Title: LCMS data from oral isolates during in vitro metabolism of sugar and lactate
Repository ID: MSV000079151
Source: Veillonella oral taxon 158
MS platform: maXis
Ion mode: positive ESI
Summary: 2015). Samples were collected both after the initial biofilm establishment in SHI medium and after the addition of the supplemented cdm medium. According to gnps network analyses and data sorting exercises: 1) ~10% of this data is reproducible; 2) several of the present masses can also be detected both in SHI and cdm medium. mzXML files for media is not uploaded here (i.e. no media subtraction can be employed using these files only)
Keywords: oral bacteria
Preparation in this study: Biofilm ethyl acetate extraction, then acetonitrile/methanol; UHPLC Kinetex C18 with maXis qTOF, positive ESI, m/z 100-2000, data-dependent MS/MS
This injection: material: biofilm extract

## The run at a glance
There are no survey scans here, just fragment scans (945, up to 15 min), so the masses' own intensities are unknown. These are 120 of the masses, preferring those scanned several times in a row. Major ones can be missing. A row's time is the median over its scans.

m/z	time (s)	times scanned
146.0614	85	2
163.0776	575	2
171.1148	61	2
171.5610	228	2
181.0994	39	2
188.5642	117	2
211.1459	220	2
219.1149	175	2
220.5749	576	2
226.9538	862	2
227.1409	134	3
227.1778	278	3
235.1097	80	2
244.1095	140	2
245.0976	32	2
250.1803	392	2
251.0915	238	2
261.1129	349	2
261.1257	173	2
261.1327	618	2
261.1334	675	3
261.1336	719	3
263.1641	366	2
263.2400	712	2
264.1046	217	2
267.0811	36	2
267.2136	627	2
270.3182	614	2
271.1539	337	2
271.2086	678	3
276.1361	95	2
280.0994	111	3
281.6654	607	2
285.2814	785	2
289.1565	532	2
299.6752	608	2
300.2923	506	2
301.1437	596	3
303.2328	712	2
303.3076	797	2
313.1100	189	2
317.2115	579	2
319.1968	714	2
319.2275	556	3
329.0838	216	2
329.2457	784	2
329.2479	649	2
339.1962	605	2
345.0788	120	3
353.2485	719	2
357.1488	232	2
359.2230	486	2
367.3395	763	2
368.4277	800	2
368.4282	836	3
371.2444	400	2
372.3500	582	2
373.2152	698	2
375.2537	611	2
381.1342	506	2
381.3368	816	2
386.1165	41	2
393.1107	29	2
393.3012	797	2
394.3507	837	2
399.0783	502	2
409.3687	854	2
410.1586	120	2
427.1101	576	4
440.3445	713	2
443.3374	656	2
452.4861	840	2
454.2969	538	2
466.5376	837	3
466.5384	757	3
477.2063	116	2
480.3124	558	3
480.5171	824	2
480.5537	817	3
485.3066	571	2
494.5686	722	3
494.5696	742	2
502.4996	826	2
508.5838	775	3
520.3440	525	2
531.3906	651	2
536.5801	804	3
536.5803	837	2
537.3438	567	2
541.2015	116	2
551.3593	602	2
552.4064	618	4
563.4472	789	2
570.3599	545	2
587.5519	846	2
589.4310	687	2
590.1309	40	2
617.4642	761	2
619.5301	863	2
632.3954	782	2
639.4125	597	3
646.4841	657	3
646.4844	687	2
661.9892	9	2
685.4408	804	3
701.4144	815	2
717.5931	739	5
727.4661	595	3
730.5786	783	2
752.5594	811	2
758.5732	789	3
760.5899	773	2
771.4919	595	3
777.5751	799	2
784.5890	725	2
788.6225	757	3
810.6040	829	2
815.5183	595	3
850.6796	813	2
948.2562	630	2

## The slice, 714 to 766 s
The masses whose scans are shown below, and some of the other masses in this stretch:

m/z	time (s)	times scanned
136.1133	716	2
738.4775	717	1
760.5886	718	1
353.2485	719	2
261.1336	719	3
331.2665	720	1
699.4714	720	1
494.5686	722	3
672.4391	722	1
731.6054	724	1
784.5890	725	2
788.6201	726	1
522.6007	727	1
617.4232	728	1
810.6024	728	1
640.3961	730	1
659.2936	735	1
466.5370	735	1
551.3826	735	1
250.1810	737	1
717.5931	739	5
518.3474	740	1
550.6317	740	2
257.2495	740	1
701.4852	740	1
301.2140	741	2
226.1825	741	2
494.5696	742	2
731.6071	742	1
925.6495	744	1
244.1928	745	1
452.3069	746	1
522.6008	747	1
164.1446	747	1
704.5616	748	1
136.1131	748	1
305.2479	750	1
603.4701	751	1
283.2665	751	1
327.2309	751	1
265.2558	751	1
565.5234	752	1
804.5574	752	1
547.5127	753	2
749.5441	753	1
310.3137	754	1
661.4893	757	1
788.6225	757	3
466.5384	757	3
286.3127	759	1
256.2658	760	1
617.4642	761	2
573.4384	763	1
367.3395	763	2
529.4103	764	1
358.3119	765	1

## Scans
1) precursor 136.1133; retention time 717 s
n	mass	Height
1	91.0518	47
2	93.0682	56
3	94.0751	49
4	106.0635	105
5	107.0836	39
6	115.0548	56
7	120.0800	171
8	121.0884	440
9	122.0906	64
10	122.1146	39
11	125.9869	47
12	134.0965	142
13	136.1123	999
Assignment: The ion is C9H14N+. Likely class: Pyridines and derivatives.
Assigned peaks:
  93.0682 = C7H9+ (C2H5N lost)
  106.0635 = C7H8N+ (C2H6 lost)
  107.0836 = C8H11+ (CH3N lost)
  120.0800 = C8H10N+ (CH4 lost)
  136.1123 = precursor

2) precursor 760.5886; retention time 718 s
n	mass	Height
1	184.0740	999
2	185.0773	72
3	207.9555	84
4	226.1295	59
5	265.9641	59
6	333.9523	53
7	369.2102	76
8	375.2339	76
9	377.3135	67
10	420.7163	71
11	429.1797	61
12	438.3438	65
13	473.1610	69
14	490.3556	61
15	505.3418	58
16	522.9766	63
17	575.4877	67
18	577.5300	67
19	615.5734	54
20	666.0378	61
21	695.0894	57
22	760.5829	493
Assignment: PC 34:1, C42H82NO8P, [M+H]+; phosphatidylcholine by its class-specific fragments.
Assigned peaks:
  615.5734 = C41H75O3+
  760.5829 = precursor

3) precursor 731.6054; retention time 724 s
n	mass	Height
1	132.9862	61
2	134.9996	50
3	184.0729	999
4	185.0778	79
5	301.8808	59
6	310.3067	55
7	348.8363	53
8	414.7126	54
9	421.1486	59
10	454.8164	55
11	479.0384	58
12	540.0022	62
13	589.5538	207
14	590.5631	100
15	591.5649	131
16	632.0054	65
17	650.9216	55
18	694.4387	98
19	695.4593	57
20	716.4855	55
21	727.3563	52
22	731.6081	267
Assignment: SM 36:1;O2, C41H83N2O6P, [M+H]+; sphingomyelin by its class-specific fragments. Only the total of carbons and double bonds is known.
Assigned peaks:
  184.0729 = C5H15NO4P+
  310.3067 = C20H40NO+
  590.5631 = C35H77NO3P+
  731.6081 = precursor

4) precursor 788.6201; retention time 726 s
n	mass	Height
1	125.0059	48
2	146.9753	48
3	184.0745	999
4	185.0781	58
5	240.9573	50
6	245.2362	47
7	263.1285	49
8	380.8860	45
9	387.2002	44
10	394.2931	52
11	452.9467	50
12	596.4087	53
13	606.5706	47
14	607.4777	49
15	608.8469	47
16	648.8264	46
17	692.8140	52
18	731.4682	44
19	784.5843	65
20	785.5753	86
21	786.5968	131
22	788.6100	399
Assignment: Fragments are those of a phosphatidylcholine. Mass fits PC 36:1, C44H86NO8P, as [M+H]+.
Assigned peaks:
  263.1285 = C15H19O4+
  394.2931 = C23H40NO4+
  788.6100 = precursor

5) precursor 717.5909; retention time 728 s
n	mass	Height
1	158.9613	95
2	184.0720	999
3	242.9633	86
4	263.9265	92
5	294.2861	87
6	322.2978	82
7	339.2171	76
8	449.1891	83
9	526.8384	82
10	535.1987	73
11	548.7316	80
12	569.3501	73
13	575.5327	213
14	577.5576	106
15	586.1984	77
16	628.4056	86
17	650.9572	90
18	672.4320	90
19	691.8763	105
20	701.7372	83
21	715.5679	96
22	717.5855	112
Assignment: Level 3: SM 35:1;O2 | C40H81N2O6P | [M+H]+.
Assigned peaks:
  184.0720 = C5H15NO4P+
  717.5855 = precursor

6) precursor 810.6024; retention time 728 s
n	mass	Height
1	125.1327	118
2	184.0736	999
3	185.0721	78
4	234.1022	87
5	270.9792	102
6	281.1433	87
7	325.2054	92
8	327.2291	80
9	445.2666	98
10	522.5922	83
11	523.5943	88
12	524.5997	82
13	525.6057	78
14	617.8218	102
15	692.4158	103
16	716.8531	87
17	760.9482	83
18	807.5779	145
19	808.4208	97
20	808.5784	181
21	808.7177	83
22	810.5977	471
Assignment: Appears at about the same time as scan 4, and the two masses fit one molecule, C44H86NO8P, as [M+H]+ there and [M+Na]+ here. That would make the ion C44H86NNaO8P+.
Assigned peaks:
  125.1327 = C9H17+
  522.5922 = C36H76N+
  810.5977 = precursor

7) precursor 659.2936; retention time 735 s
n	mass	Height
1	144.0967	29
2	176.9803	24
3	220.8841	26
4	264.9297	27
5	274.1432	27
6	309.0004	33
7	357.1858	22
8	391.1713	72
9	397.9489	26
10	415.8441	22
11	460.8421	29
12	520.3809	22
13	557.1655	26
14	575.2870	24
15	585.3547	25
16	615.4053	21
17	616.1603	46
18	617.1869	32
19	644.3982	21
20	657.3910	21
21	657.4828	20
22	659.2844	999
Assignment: Best ion formula, uncertain: C33H50NaO8P2+. Another ion of the same compound would help confirm this.

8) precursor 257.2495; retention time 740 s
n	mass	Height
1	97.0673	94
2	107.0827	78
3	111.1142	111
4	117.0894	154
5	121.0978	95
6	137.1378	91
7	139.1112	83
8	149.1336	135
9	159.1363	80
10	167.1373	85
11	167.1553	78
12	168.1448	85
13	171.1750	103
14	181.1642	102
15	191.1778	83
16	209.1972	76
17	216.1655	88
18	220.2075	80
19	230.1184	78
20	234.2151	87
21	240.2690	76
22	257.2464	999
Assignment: Best ion formula, uncertain: C16H33O2+.

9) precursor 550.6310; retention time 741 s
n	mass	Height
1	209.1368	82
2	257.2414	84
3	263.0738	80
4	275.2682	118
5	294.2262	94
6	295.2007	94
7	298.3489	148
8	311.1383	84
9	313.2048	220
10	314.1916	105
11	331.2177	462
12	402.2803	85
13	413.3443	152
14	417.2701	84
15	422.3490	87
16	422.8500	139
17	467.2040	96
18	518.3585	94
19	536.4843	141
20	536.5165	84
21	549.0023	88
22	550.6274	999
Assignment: Best ion formula, uncertain: C38H80N+. Much of the strong signal is not assigned to this ion.

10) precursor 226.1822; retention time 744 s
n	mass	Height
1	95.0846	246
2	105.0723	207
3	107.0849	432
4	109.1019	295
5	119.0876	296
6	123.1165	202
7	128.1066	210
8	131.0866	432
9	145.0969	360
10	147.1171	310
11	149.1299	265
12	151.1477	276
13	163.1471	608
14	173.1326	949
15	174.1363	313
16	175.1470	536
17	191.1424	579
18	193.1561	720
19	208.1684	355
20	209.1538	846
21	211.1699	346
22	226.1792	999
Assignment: Best ion formula, uncertain: C13H24NO2+.
Assigned peaks:
  95.0846 = C7H11+
  107.0849 = C8H11+
  109.1019 = C8H13+
  123.1165 = C9H15+
  128.1066 = C7H14NO+ (C6H10O lost)
  131.0866 = C10H11+
  147.1171 = C11H15+
  151.1477 = C11H19+ (C2H5NO2 lost)
  163.1471 = C12H19+ (CH5NO2 lost)
  173.1326 = C13H17+ (2 H2O + NH3 lost)
  191.1424 = C13H19O+ (H2O + NH3 lost)
  208.1684 = C13H22NO+ (H2O lost)
  209.1538 = C13H21O2+ (NH3 lost)
  226.1792 = precursor

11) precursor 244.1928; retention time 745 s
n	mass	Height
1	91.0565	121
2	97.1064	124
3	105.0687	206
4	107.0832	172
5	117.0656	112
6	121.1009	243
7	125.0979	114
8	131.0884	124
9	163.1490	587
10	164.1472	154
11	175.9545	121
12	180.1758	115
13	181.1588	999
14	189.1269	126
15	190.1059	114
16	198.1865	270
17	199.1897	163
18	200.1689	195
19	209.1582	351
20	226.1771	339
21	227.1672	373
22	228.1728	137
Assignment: Best ion formula, uncertain: C13H26NO3+.
Assigned peaks:
  105.0687 = C8H9+
  121.1009 = C9H13+
  163.1490 = C12H19+
  180.1758 = C12H22N+ (CH2O2 + H2O lost)
  181.1588 = C12H21O+ (CH5NO2 lost)
  198.1865 = C12H24NO+ (CH2O2 lost)
  226.1771 = C13H24NO2+ (H2O lost)

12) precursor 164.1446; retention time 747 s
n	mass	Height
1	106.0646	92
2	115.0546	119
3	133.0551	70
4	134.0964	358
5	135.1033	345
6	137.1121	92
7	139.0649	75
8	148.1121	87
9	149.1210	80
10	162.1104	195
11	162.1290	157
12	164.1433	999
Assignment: Ion C11H18N+, likely [M+H]+ of C11H17N; structure open.
Assigned peaks:
  106.0646 = C7H8N+ (C4H10 lost)
  134.0964 = C9H12N+ (C2H6 lost)
  148.1121 = C10H14N+ (CH4 lost)
  164.1433 = precursor
Candidates for C11H17N [M+H]+, with the chance of each:
  2-butan-2-yl-4,5-dimethylpyridine, CCC(C)c1cc(C)c(C)cn1: 26%
  2-tert-butyl-6-methylaniline, Cc1cccc(C(C)(C)C)c1N: 4%
  none of these: 70%

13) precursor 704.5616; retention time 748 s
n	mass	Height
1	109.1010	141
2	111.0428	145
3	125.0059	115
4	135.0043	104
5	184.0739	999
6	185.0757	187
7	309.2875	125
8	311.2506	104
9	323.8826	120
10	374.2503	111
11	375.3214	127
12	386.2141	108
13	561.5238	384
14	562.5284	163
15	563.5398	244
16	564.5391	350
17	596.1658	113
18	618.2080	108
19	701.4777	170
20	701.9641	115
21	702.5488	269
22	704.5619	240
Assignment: Best ion formula, uncertain: C39H79NO7P+.
Assigned peaks:
  109.1010 = C8H13+
  111.0428 = C6H7O2+
  375.3214 = C25H43O2+
  561.5238 = C37H69O3+
  563.5398 = C37H71O3+
  704.5619 = precursor

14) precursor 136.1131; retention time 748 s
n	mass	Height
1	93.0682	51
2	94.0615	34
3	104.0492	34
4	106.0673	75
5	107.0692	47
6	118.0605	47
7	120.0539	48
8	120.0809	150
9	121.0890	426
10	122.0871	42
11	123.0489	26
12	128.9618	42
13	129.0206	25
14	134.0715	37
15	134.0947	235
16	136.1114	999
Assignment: The ion is C9H14N+. A better scan would help confirm this.
Assigned peaks:
  93.0682 = C7H9+ (C2H5N lost)
  120.0809 = C8H10N+ (CH4 lost)
  136.1114 = precursor

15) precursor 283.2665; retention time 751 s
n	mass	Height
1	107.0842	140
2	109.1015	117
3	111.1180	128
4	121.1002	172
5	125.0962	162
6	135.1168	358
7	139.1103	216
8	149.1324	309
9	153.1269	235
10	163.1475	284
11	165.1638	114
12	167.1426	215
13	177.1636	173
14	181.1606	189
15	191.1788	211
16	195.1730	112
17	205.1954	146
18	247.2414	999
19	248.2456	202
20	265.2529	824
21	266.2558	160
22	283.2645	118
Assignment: The ion is C18H35O2+.
Assigned peaks:
  107.0842 = C8H11+
  109.1015 = C8H13+
  111.1180 = C8H15+
  121.1002 = C9H13+
  125.0962 = C8H13O+
  135.1168 = C10H15+
  139.1103 = C9H15O+
  149.1324 = C11H17+
  153.1269 = C10H17O+
  165.1638 = C12H21+
  167.1426 = C11H19O+
  195.1730 = C13H23O+ (C5H12O lost)
  205.1954 = C15H25+
  247.2414 = C18H31+ (2 H2O lost)
  265.2529 = C18H33O+ (H2O lost)
  283.2645 = precursor

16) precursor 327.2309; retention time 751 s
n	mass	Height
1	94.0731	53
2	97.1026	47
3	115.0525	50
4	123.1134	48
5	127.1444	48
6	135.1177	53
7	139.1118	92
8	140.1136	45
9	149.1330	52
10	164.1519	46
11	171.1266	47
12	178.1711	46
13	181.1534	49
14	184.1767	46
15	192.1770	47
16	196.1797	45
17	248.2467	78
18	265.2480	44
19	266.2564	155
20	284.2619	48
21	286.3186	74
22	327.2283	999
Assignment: By mass alone: 149.1330 C11H17+, 135.1177 C10H15+, 97.1026 C7H13+.

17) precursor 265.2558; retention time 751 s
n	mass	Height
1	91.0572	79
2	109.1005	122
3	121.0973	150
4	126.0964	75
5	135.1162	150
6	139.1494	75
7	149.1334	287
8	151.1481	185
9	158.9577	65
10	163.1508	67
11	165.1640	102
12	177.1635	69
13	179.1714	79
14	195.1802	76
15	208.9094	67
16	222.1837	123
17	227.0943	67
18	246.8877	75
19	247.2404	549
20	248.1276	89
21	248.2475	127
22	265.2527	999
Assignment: The ion is C18H33O+.
Assigned peaks:
  109.1005 = C8H13+
  135.1162 = C10H15+
  139.1494 = C10H19+
  149.1334 = C11H17+
  151.1481 = C11H19+
  165.1640 = C12H21+
  177.1635 = C13H21+ (C5H12O lost)
  247.2404 = C18H31+ (H2O lost)
  265.2527 = precursor

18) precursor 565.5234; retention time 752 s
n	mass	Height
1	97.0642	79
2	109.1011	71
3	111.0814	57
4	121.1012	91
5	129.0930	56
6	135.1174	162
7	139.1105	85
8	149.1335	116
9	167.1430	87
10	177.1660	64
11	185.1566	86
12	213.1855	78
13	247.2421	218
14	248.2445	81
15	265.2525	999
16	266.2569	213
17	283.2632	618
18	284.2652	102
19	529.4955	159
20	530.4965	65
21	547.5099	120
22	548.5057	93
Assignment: The ion is C36H69O4+. Likely class: Fatty Acyls.
Assigned peaks:
  97.0642 = C6H9O+
  109.1011 = C8H13+
  111.0814 = C7H11O+
  121.1012 = C9H13+
  135.1174 = C10H15+
  139.1105 = C9H15O+
  149.1335 = C11H17+
  167.1430 = C11H19O+
  213.1855 = C13H25O2+
  247.2421 = C18H31+
  265.2525 = C18H33O+
  283.2632 = C18H35O2+
  529.4955 = C36H65O2+ (2 H2O lost)
  547.5099 = C36H67O3+ (H2O lost)

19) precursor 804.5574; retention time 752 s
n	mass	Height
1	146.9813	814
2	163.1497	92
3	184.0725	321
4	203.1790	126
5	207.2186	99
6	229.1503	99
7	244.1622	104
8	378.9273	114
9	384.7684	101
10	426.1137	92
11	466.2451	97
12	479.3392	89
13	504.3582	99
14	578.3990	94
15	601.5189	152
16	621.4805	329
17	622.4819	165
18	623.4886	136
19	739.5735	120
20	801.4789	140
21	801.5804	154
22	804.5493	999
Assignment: Probably PC 36:4, C44H80NO8P, as [M+Na]+. Another ion of the same compound would help confirm this.
Assigned peaks:
  146.9813 = C2H5NaO4P+
  163.1497 = C12H19+
  203.1790 = C15H23+
  804.5493 = precursor

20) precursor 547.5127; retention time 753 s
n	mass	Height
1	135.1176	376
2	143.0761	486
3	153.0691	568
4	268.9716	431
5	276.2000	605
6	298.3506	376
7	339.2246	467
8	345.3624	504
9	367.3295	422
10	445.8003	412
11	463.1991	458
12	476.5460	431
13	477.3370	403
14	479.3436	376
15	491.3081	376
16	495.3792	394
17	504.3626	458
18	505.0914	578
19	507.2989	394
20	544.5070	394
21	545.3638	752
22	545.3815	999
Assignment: Best ion formula, uncertain: C36H67O3+. Another ion of the same compound would help confirm this. Much of the strong signal is not assigned to this ion.

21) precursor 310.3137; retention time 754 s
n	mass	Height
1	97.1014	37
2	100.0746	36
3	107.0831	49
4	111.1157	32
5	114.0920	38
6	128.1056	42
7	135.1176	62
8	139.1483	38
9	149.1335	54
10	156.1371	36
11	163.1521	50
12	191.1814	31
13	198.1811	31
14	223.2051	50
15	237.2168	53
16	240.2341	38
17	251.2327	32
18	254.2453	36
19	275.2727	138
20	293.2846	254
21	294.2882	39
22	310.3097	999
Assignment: Probably FA 20:1 amide, C20H39NO, as [M+H]+.
Assigned peaks:
  97.1014 = C7H13+
  100.0746 = C5H10NO+
  111.1157 = C8H15+
  114.0920 = C6H12NO+
  128.1056 = C7H14NO+
  135.1176 = C10H15+
  139.1483 = C10H19+
  149.1335 = C11H17+
  156.1371 = C9H18NO+
  223.2051 = C15H27O+ (C5H13N lost)
  240.2341 = C15H30NO+ (C5H10 lost)
  254.2453 = C16H32NO+ (C4H8 lost)
  275.2727 = C20H35+ (H2O + NH3 lost)
  293.2846 = C20H37O+ (NH3 lost)
  310.3097 = precursor

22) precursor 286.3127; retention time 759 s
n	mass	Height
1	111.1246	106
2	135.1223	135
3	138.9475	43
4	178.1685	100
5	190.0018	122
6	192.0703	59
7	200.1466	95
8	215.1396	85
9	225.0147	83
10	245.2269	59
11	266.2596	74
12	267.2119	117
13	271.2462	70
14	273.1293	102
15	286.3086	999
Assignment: Best ion formula, uncertain: C18H40NO+. A better scan would help confirm this.

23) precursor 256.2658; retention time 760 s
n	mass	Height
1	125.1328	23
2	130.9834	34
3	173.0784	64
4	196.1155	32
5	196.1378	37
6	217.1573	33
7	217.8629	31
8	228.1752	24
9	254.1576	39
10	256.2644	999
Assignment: The ion is C16H34NO+. A better scan would help confirm this.

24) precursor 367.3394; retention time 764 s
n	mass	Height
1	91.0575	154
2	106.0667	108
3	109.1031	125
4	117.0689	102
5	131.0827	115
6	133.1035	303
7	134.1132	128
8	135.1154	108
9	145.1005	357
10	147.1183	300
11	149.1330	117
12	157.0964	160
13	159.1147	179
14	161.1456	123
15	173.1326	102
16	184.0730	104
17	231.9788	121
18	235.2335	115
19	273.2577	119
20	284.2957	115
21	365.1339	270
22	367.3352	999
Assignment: Best ion formula, uncertain: C27H43+. A better scan would help confirm this.

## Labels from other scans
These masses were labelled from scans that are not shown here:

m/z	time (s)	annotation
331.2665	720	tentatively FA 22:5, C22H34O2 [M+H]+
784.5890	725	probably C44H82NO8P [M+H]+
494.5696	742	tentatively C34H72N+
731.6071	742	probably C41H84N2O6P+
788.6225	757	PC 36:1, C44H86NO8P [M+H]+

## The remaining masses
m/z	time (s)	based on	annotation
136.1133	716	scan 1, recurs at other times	C9H14N+ (perhaps background, or a peak's tail)
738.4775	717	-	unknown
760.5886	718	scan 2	PC 34:1, C42H82NO8P [M+H]+
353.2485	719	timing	probably [M+Na]+ of the molecule that gives 331.2665 (tentatively FA 22:5)
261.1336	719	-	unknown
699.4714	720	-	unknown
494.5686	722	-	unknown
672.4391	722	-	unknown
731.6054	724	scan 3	SM 36:1;O2, C41H83N2O6P [M+H]+
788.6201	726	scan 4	PC 36:1, C44H86NO8P [M+H]+
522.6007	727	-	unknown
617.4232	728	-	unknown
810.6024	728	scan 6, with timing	probably [M+Na]+ of the molecule that gives 788.6201 (PC 36:1)
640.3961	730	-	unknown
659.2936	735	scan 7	tentatively C33H50NaO8P2+
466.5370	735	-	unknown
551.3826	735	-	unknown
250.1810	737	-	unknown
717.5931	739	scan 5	SM 35:1;O2, C40H81N2O6P [M+H]+
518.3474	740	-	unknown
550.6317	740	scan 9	tentatively C38H80N+ (the spectrum may be mixed)
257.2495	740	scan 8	tentatively C16H33O2+
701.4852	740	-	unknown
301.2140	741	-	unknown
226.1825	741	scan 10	tentatively C13H24NO2+
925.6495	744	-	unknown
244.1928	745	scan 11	tentatively C13H26NO3+
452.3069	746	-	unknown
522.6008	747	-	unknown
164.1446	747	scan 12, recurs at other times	probably C11H17N [M+H]+ (perhaps background, or a peak's tail)
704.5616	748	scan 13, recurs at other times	tentatively C39H79NO7P+ (perhaps background, or a peak's tail)
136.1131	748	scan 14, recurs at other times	probably C9H14N+ (perhaps background, or a peak's tail)
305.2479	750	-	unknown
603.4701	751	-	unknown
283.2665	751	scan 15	C18H35O2+
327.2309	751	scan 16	unknown
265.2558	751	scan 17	C18H33O+
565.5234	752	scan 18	C36H69O4+
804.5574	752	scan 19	likely PC 36:4, C44H80NO8P [M+Na]+
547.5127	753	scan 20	tentatively C36H67O3+ (the spectrum may be mixed)
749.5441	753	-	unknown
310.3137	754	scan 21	likely FA 20:1 amide, C20H39NO [M+H]+, usually a lab contaminant
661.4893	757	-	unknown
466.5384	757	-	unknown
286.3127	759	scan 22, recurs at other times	tentatively C18H40NO+ (perhaps background, or a peak's tail)
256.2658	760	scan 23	probably C16H34NO+
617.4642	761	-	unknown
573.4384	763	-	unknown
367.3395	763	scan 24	tentatively C27H43+
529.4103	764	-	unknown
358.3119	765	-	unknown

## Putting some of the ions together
- At 720 s, 2 masses probably come from one molecule, tentatively FA 22:5 (C22H34O2): 331.2665 [M+H]+ and 353.2485 [M+Na]+.
- At 726 s, 2 masses probably come from one molecule, PC 36:1 (C44H86NO8P): 788.6201 [M+H]+ and 810.6024 [M+Na]+.